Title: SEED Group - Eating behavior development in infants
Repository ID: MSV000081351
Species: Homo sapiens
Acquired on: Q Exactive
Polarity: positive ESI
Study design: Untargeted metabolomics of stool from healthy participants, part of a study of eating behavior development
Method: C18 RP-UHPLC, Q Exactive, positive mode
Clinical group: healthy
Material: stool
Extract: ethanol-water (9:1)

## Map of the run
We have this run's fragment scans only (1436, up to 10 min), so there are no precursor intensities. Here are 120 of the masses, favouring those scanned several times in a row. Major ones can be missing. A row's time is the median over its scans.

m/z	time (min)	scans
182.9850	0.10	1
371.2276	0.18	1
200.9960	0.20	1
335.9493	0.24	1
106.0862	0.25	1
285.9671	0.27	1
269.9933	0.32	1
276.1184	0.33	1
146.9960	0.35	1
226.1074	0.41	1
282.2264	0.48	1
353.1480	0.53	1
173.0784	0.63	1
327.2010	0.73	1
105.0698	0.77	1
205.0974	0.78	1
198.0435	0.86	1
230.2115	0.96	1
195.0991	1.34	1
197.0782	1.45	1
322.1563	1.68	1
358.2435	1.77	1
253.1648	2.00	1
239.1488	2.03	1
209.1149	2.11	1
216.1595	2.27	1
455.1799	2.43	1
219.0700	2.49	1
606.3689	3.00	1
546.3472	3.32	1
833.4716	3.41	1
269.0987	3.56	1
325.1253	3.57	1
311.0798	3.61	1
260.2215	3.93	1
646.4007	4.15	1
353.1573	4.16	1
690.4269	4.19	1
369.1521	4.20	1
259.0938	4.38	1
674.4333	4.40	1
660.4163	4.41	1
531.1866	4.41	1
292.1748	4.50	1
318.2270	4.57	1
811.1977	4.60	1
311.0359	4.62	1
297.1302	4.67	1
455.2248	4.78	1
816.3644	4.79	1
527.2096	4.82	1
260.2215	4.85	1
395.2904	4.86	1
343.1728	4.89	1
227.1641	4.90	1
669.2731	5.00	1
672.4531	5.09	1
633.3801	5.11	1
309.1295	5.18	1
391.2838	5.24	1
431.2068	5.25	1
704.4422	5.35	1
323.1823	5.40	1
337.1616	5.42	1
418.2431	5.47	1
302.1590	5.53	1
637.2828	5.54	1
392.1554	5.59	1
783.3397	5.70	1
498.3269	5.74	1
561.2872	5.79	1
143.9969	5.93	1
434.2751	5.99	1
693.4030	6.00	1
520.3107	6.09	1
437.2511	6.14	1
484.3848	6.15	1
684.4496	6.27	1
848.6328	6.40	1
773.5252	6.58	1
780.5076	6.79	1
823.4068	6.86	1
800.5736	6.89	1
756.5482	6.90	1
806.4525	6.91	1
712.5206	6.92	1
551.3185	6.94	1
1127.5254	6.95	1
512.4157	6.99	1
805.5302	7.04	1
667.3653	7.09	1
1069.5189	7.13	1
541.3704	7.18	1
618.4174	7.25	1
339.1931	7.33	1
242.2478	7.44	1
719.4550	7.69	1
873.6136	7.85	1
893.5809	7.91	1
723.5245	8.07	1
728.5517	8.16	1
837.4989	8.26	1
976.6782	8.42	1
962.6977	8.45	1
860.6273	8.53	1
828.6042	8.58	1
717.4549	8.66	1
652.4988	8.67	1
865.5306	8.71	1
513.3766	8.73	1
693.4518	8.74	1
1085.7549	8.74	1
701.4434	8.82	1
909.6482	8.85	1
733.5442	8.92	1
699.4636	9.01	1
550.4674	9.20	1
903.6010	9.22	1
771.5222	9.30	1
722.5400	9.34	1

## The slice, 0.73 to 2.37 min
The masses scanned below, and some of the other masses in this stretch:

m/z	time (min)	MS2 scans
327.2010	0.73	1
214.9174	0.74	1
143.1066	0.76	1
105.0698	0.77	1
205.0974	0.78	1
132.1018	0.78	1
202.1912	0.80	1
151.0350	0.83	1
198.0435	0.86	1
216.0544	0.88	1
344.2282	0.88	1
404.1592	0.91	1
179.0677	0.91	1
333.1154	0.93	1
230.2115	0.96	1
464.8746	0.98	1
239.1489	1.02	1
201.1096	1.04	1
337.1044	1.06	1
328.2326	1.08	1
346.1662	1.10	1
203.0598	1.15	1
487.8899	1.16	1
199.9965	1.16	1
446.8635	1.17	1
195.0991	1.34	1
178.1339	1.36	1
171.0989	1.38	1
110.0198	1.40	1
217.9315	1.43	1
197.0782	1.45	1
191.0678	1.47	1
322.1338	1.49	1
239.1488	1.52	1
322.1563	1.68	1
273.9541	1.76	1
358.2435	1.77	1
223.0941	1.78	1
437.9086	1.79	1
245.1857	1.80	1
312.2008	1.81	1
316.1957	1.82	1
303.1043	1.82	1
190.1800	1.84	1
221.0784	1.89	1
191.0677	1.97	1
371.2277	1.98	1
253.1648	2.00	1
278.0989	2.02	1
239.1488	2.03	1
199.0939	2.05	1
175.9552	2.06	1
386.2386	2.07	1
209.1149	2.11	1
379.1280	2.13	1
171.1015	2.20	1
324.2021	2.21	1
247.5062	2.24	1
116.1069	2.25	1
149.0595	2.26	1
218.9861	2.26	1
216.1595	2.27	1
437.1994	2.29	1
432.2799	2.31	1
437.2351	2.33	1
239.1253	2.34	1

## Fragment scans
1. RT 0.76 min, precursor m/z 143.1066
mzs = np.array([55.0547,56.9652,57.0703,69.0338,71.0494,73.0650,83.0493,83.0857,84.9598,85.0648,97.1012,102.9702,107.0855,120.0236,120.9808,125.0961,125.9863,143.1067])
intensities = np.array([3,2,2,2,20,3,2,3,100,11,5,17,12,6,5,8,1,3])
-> Composition C8H15O2+; not identified further. Much of the strong signal is not assigned to this ion.

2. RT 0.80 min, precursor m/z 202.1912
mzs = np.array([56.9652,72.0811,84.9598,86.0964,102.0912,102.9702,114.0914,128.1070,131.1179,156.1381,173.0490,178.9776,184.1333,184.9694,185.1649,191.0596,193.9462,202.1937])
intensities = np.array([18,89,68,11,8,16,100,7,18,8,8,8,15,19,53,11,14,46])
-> Likely formula C10H23N3O ([M+H]+, ion C10H24N3O+). A better scan would help confirm this. Estimated probability 0.78.
Peaks:
- 202.1937: C10H24N3O+ (precursor)
- 185.1649: C10H21N2O+ loss of NH3
- 156.1381: C9H18NO+ loss of CH6N2
- 131.1179: C6H15N2O+ loss of C4H9N
- 128.1070: C7H14NO+ loss of C3H10N2
- 114.0914: C6H12NO+ loss of C4H12N2
- 102.0912: C5H12NO+ loss of C5H12N2
- 86.0964: C5H12N+ loss of C5H12N2O
- 72.0811: C4H10N+ loss of C6H14N2O
Structure candidates for C10H23N3O [M+H]+, most likely first:
- N-[4-(4-aminobutylamino)butyl]acetamide, CC(=O)NCCCCNCCCCN 0.07
- CCC(=O)NCCCCNCCCN (in silico) 0.03
- something else 0.90

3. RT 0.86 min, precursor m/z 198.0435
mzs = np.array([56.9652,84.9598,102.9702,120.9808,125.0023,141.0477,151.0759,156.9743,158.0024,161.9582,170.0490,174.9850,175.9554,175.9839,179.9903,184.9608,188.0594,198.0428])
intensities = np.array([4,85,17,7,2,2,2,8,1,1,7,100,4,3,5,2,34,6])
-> Likely calcium adduct ion: CaC7H12NO3+. Estimated probability 0.80.

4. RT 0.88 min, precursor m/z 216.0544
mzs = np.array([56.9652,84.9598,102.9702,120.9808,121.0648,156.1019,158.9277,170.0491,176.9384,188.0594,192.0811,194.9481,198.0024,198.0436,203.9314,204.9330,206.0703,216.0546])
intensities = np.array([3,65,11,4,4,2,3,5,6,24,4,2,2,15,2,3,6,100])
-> Likely calcium adduct ion: CaC7H14NO4+. Estimated probability 0.62.

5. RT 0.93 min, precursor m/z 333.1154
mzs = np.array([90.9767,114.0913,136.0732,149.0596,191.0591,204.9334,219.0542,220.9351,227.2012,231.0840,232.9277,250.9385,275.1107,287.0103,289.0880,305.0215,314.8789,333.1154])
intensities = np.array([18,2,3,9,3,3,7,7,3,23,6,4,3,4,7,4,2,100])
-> Ion formula probably C12H22NaO9+.

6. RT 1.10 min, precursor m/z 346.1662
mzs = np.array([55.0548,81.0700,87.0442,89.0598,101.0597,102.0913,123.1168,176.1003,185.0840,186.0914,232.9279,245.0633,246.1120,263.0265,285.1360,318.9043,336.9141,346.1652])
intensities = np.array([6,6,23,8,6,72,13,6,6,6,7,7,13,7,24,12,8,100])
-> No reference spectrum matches. Candidate ion formulas, none certain: C19H24NO5+, score 0.20. Small ions: 123.1168 C9H15+, 102.0913 C5H12NO+, 101.0597 C5H9O2+, 89.0598 C4H9O2+, 87.0442 C4H7O2+, 81.0700 C6H9+, 55.0548 C4H7+.

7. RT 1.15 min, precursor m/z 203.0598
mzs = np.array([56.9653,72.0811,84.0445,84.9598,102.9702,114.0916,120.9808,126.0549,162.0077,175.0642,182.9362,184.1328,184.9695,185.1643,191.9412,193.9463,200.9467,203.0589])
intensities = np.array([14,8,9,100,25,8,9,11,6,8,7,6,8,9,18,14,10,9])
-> Likely calcium adduct ion: CaC7H15O4+. Estimated probability 0.57.

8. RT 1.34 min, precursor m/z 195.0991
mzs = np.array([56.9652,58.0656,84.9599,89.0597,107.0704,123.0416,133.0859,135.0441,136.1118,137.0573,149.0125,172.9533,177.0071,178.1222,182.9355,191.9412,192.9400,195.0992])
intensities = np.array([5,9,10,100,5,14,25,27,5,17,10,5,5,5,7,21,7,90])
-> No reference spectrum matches. No confident formula. Small ions: 107.0704 C4H11O3+, 89.0597 C4H9O2+, 58.0656 C3H8N+.

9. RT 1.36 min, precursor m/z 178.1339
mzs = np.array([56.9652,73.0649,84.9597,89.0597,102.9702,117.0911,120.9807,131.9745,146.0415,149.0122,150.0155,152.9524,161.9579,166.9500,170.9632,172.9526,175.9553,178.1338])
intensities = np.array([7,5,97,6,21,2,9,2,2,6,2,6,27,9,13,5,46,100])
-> Ion formula probably C10H16N3+. Another ion of the same compound would help confirm this. Much of the strong signal is not assigned to this ion.

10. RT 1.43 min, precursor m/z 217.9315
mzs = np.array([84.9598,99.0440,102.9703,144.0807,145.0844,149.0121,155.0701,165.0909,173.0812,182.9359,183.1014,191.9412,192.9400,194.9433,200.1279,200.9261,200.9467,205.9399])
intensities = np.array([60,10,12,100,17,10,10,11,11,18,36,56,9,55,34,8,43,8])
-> Likely inorganic or metal-containing ion. Estimated probability 0.80.

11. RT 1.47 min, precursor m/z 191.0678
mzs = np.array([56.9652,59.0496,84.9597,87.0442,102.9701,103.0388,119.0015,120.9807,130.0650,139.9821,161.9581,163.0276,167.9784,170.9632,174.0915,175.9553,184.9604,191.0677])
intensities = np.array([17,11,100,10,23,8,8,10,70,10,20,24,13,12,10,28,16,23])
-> Ion formula probably C9H12NaO3+. Another ion of the same compound would help confirm this. Much of the strong signal is not assigned to this ion.

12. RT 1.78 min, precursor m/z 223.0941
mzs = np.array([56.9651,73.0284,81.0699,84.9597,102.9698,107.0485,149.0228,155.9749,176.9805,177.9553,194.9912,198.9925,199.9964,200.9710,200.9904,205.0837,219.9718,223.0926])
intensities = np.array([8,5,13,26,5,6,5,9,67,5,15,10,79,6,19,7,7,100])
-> Ion formula probably C10H16NaO4+. Much of the strong signal is not assigned to this ion.

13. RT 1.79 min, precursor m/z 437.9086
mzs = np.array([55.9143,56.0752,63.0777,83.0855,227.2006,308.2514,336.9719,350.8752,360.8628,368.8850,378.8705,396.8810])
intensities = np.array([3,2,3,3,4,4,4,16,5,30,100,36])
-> Likely inorganic or metal-containing ion. Estimated probability 0.80.

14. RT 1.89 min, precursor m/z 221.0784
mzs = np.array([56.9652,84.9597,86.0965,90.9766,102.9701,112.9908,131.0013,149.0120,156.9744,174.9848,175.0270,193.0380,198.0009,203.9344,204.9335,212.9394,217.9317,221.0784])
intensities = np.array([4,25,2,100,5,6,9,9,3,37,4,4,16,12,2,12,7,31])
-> Ion formula probably C10H14NaO4+. Another ion of the same compound would help confirm this. Much of the strong signal is not assigned to this ion.

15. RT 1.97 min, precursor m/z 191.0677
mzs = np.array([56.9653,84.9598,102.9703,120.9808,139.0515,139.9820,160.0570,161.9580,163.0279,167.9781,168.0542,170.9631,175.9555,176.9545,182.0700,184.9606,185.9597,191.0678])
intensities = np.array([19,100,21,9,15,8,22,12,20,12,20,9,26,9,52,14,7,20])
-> Ion formula probably C9H12NaO3+. Another ion of the same compound would help confirm this. Much of the strong signal is not assigned to this ion.

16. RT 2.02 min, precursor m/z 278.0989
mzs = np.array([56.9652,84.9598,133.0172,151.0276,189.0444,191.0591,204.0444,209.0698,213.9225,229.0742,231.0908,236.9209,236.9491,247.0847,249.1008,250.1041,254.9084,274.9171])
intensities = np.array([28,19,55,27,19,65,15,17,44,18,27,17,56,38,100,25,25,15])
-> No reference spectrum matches. No confident formula.

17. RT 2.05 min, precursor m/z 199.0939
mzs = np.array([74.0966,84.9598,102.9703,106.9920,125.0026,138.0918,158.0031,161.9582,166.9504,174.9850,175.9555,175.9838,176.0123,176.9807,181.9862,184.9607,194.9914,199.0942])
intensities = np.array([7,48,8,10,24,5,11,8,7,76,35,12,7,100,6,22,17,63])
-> Ion formula probably C8H16NaO4+. A better scan would help confirm this. Much of the strong signal is not assigned to this ion.

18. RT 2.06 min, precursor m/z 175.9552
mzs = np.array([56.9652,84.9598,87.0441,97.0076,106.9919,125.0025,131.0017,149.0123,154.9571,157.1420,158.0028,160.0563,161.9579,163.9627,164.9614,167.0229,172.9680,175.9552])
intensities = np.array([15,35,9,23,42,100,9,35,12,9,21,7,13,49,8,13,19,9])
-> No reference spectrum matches. No confident formula.

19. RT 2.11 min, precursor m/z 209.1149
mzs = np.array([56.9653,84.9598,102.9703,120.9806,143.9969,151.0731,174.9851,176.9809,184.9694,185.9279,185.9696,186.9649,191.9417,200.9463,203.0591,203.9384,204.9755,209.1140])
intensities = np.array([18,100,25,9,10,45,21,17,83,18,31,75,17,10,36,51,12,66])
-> Ion formula probably C10H18NaO3+. The call may need more than this one scan. Much of the strong signal is not assigned to this ion.

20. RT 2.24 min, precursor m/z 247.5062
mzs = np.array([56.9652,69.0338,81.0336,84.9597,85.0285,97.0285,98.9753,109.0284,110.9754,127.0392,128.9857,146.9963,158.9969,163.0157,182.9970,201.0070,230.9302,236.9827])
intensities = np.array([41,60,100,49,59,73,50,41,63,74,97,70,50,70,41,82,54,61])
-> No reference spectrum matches. No confident formula.

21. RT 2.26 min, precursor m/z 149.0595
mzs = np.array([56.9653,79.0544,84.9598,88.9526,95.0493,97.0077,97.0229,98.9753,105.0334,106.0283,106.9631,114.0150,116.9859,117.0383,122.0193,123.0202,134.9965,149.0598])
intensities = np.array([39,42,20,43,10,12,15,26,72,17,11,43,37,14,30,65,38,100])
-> Ion formula probably C9H9O2+. Much of the strong signal is not assigned to this ion.

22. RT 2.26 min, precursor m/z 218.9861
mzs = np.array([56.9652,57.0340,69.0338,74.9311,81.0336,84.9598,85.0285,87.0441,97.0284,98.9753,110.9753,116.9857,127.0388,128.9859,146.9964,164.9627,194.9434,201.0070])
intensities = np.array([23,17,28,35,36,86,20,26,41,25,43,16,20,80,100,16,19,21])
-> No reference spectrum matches. No confident formula.

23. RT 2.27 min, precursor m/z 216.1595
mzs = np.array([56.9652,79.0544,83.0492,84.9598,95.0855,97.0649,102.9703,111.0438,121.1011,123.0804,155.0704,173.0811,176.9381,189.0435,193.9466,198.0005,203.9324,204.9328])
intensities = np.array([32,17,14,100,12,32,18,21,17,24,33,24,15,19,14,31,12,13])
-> Ion formula probably C11H22NO3+.

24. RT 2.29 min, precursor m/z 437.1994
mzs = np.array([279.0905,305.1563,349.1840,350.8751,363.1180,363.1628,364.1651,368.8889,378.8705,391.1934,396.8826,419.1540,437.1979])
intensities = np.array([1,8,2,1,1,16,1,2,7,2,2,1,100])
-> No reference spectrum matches. No confident formula. Precursor loses CH2O2 to 391.1934, C5H8O4 to 305.1563.

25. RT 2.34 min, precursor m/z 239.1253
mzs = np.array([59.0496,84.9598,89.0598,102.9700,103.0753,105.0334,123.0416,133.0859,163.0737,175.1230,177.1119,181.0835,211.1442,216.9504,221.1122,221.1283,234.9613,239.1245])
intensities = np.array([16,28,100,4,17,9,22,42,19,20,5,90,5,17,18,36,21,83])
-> Likely formula C11H20O4 ([M+Na]+, ion C11H20NaO4+). Estimated probability 0.73.
Peaks:
- 239.1245: C11H20NaO4+ (precursor)
- 181.0835: C8H14NaO3+ loss of C3H6O
- 177.1119: C8H17O4+ loss of C3H3Na
- 163.0737: C8H12NaO2+ loss of C3H8O2
- 123.0416: C5H8NaO2+ loss of C6H12O2
- 105.0334: C7H5O+
- 103.0753: C5H11O2+ loss of C6H9NaO2
- 89.0598: C4H9O2+ loss of C7H11NaO2
- 59.0496: C3H7O+ loss of C8H13NaO3

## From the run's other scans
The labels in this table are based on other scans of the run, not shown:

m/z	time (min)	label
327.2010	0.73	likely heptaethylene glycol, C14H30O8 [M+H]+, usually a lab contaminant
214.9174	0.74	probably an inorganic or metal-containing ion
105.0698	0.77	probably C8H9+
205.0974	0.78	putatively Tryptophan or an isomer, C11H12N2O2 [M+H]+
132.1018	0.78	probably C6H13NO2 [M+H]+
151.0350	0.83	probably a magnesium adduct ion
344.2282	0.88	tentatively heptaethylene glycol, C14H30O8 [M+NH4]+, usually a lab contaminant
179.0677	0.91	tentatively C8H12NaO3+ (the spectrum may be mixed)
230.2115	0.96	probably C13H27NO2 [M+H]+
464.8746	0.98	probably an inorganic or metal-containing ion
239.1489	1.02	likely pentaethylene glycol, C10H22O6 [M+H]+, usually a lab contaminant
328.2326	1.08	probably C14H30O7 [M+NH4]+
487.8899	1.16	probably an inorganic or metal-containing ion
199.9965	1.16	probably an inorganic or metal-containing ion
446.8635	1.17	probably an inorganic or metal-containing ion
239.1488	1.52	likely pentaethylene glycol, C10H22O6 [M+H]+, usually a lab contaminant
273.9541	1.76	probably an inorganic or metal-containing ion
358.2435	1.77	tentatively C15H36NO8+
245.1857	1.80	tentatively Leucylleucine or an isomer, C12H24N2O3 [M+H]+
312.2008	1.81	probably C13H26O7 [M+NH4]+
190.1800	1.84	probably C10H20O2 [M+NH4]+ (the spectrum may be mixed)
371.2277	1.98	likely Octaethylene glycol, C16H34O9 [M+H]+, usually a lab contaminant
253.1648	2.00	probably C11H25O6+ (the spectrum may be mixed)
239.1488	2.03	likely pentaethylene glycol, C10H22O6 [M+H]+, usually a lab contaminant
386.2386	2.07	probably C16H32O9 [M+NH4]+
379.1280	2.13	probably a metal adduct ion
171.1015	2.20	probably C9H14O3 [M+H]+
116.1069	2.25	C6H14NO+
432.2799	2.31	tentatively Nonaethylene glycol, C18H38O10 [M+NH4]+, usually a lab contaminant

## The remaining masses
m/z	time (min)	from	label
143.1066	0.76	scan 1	probably C8H15O2+ (the spectrum may be mixed)
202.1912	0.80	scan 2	probably C10H23N3O [M+H]+
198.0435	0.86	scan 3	probably a calcium adduct ion
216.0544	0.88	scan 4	probably a calcium adduct ion
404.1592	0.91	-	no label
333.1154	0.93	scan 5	tentatively C12H22NaO9+
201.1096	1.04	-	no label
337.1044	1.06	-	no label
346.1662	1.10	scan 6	no label
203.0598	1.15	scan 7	probably a calcium adduct ion
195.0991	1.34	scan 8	no label
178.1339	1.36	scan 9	tentatively C10H16N3+ (the spectrum may be mixed)
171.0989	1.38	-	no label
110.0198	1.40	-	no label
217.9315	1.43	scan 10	probably an inorganic or metal-containing ion
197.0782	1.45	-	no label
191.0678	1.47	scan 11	tentatively C9H12NaO3+ (the spectrum may be mixed)
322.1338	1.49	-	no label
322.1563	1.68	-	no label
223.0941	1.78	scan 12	tentatively C10H16NaO4+ (the spectrum may be mixed)
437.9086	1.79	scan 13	probably an inorganic or metal-containing ion
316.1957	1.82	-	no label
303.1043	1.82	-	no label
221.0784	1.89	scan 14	tentatively C10H14NaO4+ (the spectrum may be mixed)
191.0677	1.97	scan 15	tentatively C9H12NaO3+ (the spectrum may be mixed)
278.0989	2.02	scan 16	no label
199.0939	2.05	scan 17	tentatively C8H16NaO4+ (the spectrum may be mixed)
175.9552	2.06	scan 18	no label
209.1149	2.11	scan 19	tentatively C10H18NaO3+ (the spectrum may be mixed)
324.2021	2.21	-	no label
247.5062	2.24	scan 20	no label
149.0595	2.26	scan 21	tentatively C9H9O2+ (the spectrum may be mixed)
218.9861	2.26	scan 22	no label
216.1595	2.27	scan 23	tentatively C11H22NO3+
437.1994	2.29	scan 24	no label
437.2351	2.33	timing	probably [M+Na]+ of the molecule that gives 432.2799 (tentatively Nonaethylene glycol), usually a lab contaminant
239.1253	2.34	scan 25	probably C11H20O4 [M+Na]+

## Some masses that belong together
- At 2.31 min, 2 masses probably come from one molecule, tentatively Nonaethylene glycol (C18H38O10), usually a lab contaminant: 432.2799 [M+NH4]+ and 437.2351 [M+Na]+.